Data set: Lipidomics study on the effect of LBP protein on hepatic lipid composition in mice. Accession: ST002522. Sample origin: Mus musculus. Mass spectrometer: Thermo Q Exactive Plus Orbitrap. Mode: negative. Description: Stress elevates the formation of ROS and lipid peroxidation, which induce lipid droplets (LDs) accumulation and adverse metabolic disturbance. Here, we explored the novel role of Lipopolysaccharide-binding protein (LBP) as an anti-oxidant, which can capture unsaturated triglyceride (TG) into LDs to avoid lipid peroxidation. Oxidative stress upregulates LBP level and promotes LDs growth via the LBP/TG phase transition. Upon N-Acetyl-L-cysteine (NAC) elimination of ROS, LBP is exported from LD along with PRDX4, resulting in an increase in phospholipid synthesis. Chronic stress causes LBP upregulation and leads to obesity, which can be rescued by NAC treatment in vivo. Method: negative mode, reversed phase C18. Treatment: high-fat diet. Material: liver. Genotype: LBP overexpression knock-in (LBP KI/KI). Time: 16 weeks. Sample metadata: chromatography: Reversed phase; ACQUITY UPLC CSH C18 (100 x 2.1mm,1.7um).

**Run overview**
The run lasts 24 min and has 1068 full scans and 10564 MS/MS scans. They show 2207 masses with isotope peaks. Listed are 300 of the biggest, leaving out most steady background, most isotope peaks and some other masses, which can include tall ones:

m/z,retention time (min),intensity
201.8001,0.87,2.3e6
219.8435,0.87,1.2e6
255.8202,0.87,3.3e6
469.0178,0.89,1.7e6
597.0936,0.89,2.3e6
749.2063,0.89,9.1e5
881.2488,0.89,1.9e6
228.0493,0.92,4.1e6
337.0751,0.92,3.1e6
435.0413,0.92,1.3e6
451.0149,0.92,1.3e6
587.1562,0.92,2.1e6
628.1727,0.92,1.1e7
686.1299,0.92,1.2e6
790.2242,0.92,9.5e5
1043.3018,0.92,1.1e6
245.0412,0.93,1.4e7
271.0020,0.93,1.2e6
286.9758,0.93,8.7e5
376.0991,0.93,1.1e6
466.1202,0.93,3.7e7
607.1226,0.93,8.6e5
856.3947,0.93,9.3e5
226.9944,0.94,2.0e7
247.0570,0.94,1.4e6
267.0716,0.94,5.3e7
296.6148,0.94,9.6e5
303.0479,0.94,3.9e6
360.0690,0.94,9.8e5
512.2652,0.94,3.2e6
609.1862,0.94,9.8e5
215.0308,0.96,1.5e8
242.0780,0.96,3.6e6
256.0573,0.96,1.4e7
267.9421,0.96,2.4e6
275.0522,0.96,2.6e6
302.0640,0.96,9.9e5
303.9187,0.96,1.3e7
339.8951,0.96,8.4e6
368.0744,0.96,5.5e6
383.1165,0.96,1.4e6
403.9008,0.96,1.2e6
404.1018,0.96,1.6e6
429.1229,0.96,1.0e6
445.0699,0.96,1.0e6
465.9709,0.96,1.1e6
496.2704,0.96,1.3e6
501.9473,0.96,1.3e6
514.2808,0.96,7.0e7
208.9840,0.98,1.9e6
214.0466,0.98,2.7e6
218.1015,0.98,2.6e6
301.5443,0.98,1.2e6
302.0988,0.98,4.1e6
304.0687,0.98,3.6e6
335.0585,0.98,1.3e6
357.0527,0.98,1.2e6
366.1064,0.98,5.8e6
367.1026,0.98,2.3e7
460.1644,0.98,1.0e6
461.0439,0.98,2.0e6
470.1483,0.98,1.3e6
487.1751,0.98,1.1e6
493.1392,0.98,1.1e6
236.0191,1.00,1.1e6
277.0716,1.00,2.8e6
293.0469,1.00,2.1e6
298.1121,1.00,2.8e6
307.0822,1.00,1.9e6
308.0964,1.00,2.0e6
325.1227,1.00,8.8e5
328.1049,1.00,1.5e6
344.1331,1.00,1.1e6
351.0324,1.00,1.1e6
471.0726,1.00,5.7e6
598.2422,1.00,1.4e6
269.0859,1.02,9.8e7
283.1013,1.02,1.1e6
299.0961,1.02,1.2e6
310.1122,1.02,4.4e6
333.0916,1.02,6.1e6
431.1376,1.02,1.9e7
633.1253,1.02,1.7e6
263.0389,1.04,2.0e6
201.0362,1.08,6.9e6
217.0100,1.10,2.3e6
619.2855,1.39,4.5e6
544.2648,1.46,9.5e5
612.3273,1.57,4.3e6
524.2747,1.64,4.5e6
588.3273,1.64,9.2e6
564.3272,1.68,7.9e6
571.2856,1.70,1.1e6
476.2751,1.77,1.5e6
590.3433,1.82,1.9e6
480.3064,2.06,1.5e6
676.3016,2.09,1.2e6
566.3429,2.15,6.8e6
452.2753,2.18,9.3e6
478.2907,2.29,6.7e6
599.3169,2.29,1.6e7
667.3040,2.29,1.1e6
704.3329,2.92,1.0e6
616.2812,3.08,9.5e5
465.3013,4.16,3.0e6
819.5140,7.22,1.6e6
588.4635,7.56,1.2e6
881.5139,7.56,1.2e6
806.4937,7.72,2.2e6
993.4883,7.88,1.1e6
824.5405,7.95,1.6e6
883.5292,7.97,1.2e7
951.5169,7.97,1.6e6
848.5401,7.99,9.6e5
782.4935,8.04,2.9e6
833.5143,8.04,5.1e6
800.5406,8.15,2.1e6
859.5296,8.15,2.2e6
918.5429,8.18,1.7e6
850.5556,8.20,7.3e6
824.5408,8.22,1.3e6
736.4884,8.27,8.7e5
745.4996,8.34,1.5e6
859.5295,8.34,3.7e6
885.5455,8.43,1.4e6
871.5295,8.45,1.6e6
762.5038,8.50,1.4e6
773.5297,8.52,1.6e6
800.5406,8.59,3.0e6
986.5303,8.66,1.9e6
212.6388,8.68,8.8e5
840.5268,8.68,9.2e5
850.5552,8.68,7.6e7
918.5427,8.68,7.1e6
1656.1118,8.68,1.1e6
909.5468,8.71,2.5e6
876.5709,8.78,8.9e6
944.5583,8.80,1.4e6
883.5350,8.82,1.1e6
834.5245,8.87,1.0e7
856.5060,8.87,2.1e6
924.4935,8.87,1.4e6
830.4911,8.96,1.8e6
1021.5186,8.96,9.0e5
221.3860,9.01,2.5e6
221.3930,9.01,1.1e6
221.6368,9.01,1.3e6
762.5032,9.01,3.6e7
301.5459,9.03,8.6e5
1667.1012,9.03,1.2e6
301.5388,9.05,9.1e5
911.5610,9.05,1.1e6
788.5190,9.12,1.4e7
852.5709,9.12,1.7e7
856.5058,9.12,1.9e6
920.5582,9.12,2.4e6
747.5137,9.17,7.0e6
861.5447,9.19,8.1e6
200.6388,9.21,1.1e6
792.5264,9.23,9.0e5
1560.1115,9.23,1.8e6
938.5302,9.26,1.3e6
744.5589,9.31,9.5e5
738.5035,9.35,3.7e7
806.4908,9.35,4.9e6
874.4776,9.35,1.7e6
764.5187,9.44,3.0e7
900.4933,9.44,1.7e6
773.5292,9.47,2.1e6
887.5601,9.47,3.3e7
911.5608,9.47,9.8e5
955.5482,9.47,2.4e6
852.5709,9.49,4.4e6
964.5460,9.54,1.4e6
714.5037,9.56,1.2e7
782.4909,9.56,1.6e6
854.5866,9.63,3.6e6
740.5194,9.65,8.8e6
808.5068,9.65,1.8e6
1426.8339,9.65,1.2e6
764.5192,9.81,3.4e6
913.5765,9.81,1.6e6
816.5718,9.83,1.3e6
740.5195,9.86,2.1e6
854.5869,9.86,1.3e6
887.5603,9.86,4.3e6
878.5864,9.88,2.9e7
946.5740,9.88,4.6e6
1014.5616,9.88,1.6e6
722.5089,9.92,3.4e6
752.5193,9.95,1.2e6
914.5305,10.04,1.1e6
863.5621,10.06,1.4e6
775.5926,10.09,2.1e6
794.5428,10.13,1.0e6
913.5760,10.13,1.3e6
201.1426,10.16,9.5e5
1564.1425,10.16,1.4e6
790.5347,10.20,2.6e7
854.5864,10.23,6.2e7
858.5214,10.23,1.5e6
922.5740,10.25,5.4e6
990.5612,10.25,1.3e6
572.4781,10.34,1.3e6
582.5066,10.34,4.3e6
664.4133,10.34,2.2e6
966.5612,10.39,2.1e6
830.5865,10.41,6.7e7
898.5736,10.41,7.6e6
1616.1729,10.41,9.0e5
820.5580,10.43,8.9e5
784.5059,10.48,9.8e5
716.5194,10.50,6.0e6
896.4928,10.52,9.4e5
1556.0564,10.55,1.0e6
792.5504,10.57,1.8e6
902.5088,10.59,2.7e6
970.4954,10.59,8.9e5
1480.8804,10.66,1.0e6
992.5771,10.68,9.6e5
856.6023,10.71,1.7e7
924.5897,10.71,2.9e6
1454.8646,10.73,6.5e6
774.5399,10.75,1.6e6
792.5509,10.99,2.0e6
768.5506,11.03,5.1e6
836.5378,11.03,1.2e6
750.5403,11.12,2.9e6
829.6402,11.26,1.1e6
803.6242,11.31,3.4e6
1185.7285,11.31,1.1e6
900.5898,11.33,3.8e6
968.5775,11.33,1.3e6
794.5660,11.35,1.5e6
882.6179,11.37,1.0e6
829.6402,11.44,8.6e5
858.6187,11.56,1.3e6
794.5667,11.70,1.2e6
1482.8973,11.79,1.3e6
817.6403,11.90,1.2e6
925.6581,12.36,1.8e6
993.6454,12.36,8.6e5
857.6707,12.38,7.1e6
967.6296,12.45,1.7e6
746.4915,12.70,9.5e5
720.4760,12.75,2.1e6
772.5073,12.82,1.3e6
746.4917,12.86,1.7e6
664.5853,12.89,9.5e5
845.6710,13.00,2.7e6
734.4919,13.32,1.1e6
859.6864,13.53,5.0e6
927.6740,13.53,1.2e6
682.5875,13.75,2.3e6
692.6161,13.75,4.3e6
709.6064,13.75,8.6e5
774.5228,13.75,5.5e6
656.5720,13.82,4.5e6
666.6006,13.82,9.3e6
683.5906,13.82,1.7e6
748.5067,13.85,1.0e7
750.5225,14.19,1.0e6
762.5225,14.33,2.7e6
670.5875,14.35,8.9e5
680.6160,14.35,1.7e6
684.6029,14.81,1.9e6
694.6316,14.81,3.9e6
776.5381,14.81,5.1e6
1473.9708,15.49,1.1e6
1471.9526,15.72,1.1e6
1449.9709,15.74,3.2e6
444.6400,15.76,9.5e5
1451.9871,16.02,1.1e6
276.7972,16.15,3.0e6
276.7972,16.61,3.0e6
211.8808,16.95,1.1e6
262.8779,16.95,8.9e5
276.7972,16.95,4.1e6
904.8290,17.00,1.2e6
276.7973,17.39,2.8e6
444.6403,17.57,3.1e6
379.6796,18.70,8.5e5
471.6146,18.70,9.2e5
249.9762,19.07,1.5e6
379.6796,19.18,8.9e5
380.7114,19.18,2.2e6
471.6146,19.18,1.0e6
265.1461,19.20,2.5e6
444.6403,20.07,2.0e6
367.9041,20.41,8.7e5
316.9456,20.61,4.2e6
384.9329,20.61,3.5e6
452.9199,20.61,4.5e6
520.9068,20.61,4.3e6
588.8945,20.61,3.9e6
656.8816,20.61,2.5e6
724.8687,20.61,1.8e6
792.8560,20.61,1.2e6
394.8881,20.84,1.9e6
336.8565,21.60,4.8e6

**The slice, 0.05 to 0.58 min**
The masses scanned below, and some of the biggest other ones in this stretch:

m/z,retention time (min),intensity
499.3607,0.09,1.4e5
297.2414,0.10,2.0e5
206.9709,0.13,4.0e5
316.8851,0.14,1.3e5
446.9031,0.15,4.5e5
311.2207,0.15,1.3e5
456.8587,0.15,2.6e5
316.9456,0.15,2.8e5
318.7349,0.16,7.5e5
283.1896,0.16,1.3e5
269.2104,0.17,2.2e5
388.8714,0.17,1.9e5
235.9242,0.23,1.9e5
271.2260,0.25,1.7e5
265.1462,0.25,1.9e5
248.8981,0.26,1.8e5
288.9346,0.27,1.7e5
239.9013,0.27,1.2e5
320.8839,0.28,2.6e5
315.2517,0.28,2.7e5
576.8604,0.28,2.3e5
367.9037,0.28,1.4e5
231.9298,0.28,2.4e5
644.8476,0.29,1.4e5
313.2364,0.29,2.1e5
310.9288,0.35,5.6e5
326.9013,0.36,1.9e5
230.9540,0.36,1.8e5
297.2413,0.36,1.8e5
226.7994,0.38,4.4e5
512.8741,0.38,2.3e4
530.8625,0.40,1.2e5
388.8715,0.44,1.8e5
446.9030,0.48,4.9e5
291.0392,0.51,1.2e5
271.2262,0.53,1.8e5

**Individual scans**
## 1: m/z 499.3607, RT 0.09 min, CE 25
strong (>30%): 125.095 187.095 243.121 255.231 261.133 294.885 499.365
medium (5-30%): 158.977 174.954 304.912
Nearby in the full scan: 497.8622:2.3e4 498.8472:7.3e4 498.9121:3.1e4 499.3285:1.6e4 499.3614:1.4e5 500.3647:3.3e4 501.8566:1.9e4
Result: Candidate ion formulas, none certain: C22H52N4O6P- 0.44.

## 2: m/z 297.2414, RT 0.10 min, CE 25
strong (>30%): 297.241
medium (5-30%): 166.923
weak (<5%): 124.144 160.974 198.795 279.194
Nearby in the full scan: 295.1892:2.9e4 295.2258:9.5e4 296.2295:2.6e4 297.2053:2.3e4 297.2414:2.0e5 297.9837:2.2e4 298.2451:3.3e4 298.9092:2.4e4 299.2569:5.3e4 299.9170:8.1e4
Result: Best ion formula, uncertain: C18H33O3-.

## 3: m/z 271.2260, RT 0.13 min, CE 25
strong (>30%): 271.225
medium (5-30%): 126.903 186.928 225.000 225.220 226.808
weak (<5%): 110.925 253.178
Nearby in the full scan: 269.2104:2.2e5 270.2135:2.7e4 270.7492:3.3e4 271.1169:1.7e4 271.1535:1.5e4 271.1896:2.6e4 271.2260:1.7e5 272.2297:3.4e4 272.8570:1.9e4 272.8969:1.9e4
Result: Best ion formula, uncertain: C16H31O3-.

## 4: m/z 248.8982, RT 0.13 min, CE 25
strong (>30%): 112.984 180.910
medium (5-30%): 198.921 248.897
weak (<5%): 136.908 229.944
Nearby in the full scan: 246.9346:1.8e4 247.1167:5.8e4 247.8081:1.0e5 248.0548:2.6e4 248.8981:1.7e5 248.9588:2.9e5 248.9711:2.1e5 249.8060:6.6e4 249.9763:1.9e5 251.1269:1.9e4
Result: Likely inorganic or metal-containing ion. The spectrum may be mixed.

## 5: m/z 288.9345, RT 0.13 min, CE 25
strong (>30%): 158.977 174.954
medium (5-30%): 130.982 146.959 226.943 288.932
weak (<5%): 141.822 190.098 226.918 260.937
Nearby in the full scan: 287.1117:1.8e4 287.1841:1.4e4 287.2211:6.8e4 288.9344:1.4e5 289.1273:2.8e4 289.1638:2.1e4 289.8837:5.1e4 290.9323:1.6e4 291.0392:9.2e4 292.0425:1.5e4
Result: Likely inorganic or metal-containing ion.

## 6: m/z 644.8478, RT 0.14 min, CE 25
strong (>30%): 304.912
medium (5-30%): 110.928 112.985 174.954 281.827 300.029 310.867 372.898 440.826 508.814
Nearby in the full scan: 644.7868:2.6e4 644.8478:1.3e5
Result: Likely inorganic or metal-containing ion.

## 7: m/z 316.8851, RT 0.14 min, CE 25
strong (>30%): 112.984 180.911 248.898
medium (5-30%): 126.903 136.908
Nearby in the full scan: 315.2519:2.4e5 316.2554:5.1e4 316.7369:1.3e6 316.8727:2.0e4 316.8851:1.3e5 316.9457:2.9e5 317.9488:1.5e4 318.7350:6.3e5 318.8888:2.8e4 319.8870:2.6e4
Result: Likely inorganic or metal-containing ion. The spectrum may be mixed.

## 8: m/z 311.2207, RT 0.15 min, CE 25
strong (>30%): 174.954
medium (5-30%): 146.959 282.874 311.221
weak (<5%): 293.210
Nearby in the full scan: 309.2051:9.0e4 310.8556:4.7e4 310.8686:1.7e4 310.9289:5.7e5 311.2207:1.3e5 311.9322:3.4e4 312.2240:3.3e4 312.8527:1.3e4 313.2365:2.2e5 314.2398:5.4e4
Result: Best ion formula, uncertain: C18H31O4-. A better scan would help confirm this. Much of the strong signal is not assigned to this ion. The spectrum may be mixed.

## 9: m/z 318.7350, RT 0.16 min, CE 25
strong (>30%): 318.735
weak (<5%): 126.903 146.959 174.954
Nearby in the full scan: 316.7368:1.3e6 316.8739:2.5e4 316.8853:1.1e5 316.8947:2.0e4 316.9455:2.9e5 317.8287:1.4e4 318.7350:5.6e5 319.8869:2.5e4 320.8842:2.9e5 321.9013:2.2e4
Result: Likely inorganic or metal-containing ion. A better scan would help confirm this.

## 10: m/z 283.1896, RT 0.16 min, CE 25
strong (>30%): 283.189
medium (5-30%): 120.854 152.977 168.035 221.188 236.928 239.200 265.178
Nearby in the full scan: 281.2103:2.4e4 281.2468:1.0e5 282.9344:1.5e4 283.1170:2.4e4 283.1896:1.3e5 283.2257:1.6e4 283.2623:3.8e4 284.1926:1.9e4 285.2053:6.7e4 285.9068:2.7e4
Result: Best ion formula, uncertain: C16H27O4-.

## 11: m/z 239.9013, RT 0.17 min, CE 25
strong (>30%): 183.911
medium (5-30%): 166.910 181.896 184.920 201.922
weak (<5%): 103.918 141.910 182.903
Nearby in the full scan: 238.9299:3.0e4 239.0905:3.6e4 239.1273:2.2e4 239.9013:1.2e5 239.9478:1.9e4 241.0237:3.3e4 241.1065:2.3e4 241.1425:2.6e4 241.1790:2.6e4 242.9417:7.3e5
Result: Likely inorganic or metal-containing ion.

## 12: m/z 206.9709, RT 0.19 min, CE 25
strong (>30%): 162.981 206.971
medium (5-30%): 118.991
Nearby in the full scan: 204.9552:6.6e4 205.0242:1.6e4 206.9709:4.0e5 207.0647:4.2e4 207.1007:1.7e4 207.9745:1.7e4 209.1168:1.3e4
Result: Likely inorganic or metal-containing ion. A better scan would help confirm this.

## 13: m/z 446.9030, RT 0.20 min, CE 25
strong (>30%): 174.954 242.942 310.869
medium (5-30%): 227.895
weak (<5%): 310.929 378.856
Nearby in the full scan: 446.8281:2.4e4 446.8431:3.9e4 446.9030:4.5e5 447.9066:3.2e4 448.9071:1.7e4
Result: Likely inorganic or metal-containing ion.

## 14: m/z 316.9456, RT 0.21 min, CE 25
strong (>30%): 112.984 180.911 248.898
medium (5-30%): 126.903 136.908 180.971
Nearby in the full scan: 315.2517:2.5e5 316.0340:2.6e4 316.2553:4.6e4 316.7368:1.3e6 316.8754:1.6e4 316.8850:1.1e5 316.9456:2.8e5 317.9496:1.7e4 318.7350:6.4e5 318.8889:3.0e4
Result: Likely inorganic or metal-containing ion. The spectrum may be mixed.

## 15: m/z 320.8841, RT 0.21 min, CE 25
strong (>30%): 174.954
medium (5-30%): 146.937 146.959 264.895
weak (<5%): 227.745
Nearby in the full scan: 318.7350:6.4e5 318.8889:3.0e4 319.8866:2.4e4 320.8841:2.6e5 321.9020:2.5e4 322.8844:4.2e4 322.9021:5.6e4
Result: Likely inorganic or metal-containing ion.

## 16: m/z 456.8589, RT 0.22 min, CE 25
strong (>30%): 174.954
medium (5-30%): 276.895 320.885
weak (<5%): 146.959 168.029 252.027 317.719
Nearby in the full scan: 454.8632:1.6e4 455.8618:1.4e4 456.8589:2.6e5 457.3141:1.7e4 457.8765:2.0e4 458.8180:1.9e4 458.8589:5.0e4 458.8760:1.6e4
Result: Likely inorganic or metal-containing ion.

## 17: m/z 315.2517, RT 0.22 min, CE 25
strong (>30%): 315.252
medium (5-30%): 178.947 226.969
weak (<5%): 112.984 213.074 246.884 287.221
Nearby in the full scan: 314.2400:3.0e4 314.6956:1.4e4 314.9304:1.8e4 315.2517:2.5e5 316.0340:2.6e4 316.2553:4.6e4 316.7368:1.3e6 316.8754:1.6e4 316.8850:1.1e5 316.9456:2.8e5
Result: Ion formula C18H35O4-; adduct and structure open. A better scan would help confirm this.

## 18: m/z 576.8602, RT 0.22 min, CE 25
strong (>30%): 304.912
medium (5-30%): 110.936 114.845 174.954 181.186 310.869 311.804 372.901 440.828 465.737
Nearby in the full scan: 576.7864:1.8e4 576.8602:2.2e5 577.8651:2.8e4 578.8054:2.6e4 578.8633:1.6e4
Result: Likely inorganic or metal-containing ion.

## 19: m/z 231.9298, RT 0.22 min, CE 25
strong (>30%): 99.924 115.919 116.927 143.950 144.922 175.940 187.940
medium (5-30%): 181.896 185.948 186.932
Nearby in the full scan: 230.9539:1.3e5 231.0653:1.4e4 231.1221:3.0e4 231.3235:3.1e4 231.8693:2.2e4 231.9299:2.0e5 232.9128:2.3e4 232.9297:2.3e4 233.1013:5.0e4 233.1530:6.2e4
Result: Likely inorganic or metal-containing ion.

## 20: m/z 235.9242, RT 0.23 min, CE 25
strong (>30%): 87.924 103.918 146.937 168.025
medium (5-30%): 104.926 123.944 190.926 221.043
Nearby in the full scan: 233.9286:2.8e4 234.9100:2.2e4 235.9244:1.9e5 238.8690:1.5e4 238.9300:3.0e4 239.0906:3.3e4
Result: Likely inorganic or metal-containing ion.

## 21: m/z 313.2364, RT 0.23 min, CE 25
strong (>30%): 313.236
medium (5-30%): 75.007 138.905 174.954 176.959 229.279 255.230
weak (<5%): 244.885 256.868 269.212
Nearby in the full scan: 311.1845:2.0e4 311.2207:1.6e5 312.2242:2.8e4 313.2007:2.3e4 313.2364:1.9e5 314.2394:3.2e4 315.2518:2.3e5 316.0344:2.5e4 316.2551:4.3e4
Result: Best ion formula, uncertain: C18H33O4-.

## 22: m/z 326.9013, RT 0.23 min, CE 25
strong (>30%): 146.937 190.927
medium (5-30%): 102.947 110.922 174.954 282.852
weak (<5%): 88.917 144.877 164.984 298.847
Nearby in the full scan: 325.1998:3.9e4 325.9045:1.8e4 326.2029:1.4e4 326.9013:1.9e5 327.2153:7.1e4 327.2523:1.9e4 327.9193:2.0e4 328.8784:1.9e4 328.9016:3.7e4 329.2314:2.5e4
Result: Likely inorganic or metal-containing ion.

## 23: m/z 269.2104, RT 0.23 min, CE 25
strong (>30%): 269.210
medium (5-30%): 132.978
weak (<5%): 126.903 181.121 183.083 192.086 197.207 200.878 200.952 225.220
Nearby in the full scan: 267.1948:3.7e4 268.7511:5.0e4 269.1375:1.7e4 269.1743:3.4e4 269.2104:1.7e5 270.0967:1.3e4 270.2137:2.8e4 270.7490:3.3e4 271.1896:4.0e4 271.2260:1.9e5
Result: Ion formula C16H29O3-; adduct and structure open. A better scan would help confirm this.

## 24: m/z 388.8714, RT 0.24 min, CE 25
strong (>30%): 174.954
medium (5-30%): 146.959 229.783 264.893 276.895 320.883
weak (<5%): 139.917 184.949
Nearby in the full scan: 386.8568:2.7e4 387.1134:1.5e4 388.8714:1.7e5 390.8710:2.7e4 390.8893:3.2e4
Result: Likely inorganic or metal-containing ion.

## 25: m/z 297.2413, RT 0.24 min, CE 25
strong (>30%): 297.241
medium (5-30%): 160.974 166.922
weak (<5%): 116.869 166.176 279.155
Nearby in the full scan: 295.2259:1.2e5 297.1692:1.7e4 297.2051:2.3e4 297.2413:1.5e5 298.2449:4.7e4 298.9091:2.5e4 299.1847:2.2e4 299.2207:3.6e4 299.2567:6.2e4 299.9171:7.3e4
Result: Best ion formula, uncertain: C18H33O3-. A better scan would help confirm this.

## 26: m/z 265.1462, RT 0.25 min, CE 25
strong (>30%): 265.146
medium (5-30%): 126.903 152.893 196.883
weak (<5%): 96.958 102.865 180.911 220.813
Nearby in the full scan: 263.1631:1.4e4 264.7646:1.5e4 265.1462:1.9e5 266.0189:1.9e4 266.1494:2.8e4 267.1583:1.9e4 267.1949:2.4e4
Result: Likely inorganic or metal-containing ion.

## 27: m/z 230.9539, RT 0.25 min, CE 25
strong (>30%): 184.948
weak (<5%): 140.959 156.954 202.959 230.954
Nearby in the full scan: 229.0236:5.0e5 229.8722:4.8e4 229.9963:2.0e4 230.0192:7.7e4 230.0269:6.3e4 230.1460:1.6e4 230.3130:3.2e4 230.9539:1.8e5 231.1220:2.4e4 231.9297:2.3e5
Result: Likely inorganic or metal-containing ion.

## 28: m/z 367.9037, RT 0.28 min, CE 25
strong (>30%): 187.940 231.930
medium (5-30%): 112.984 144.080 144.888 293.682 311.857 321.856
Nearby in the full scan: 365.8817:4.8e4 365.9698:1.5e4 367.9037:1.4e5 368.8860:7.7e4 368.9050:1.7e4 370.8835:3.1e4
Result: Likely inorganic or metal-containing ion.

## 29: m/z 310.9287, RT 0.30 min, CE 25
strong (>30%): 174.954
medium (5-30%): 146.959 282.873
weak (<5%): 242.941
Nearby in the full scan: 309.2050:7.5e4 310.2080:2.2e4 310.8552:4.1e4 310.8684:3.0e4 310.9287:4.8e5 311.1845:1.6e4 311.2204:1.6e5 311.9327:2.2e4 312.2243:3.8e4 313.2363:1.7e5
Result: Likely inorganic or metal-containing ion.

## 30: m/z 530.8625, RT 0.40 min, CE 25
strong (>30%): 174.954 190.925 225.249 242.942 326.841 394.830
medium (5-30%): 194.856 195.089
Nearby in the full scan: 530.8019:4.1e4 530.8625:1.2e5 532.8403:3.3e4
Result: Likely inorganic or metal-containing ion.

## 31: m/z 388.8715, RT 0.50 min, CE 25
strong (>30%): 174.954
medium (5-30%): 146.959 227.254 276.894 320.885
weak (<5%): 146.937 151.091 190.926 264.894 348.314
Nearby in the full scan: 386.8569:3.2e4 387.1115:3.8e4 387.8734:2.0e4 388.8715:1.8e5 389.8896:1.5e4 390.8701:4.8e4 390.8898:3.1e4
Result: Likely inorganic or metal-containing ion.

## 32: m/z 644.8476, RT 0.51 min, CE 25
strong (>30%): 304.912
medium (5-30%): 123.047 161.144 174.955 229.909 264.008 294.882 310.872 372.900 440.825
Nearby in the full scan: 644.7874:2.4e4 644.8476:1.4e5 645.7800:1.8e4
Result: Likely inorganic or metal-containing ion.

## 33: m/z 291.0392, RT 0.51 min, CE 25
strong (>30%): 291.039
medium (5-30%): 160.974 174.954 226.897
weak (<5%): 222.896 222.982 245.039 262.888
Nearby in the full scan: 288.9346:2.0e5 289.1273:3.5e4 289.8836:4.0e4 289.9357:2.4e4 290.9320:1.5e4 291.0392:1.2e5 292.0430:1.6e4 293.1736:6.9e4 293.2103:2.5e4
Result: Likely inorganic or metal-containing ion.

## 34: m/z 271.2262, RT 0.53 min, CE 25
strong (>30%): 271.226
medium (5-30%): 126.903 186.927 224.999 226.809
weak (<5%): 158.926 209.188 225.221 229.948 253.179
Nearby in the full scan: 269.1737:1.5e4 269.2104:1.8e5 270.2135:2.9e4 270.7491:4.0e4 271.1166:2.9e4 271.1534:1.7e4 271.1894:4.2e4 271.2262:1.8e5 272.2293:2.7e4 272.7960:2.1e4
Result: Best ion formula, uncertain: C16H31O3-.

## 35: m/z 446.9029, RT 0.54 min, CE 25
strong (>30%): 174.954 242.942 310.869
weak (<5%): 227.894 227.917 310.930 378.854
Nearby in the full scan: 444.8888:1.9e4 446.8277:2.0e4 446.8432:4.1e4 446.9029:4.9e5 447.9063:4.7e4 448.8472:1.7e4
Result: Likely inorganic or metal-containing ion.

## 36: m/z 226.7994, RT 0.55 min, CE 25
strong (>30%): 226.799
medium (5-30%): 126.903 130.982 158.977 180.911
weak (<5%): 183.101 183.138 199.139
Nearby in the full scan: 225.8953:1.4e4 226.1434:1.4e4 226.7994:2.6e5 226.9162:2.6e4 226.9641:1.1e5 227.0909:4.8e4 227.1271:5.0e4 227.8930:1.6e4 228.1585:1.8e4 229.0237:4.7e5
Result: Likely inorganic or metal-containing ion.

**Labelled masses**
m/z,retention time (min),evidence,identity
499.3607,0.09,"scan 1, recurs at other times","unlabelled (perhaps background, or a peak's tail)"
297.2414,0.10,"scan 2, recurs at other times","tentatively C18H33O3- (perhaps background, or a peak's tail)"
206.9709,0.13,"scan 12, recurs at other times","probably an inorganic or metal-containing ion (perhaps background, or a peak's tail)"
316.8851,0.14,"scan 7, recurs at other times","probably an inorganic or metal-containing ion (perhaps background, or a peak's tail)"
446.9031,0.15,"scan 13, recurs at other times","probably an inorganic or metal-containing ion (perhaps background, or a peak's tail)"
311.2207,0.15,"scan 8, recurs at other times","tentatively C18H31O4- (the spectrum may be mixed) (perhaps background, or a peak's tail)"
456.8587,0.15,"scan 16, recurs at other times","probably an inorganic or metal-containing ion (perhaps background, or a peak's tail)"
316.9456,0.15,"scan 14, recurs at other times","probably an inorganic or metal-containing ion (perhaps background, or a peak's tail)"
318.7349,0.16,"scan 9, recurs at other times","probably an inorganic or metal-containing ion (perhaps background, or a peak's tail)"
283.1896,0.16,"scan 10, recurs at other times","tentatively C16H27O4- (perhaps background, or a peak's tail)"
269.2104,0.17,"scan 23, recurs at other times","probably C16H29O3- (perhaps background, or a peak's tail)"
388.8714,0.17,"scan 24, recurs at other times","probably an inorganic or metal-containing ion (perhaps background, or a peak's tail)"
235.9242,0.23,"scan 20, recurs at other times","probably an inorganic or metal-containing ion (perhaps background, or a peak's tail)"
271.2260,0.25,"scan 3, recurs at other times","tentatively C16H31O3- (perhaps background, or a peak's tail)"
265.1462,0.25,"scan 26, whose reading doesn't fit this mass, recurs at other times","unlabelled (perhaps background, or a peak's tail)"
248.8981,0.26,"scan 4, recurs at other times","probably an inorganic or metal-containing ion (perhaps background, or a peak's tail)"
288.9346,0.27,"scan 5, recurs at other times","probably an inorganic or metal-containing ion (perhaps background, or a peak's tail)"
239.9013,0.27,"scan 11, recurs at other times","probably an inorganic or metal-containing ion (perhaps background, or a peak's tail)"
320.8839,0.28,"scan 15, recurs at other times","probably an inorganic or metal-containing ion (perhaps background, or a peak's tail)"
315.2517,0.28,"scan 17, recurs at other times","probably C18H35O4- (perhaps background, or a peak's tail)"
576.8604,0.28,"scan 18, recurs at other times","probably an inorganic or metal-containing ion (perhaps background, or a peak's tail)"
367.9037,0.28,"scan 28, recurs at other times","probably an inorganic or metal-containing ion (perhaps background, or a peak's tail)"
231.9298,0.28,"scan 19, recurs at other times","probably an inorganic or metal-containing ion (perhaps background, or a peak's tail)"
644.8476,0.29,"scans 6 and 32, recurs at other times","probably an inorganic or metal-containing ion (perhaps background, or a peak's tail)"
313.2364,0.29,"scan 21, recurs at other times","tentatively C18H33O4- (perhaps background, or a peak's tail)"
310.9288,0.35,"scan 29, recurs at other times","probably an inorganic or metal-containing ion (perhaps background, or a peak's tail)"
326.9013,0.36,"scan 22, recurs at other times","probably an inorganic or metal-containing ion (perhaps background, or a peak's tail)"
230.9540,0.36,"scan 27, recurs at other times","probably an inorganic or metal-containing ion (perhaps background, or a peak's tail)"
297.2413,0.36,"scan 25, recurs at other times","tentatively C18H33O3- (perhaps background, or a peak's tail)"
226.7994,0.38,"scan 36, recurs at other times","probably an inorganic or metal-containing ion (perhaps background, or a peak's tail)"
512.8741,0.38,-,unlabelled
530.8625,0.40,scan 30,probably an inorganic or metal-containing ion
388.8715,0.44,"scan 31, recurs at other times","probably an inorganic or metal-containing ion (perhaps background, or a peak's tail)"
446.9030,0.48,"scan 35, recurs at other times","probably an inorganic or metal-containing ion (perhaps background, or a peak's tail)"
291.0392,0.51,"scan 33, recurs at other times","probably an inorganic or metal-containing ion (perhaps background, or a peak's tail)"
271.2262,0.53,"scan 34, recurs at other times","tentatively C16H31O3- (perhaps background, or a peak's tail)"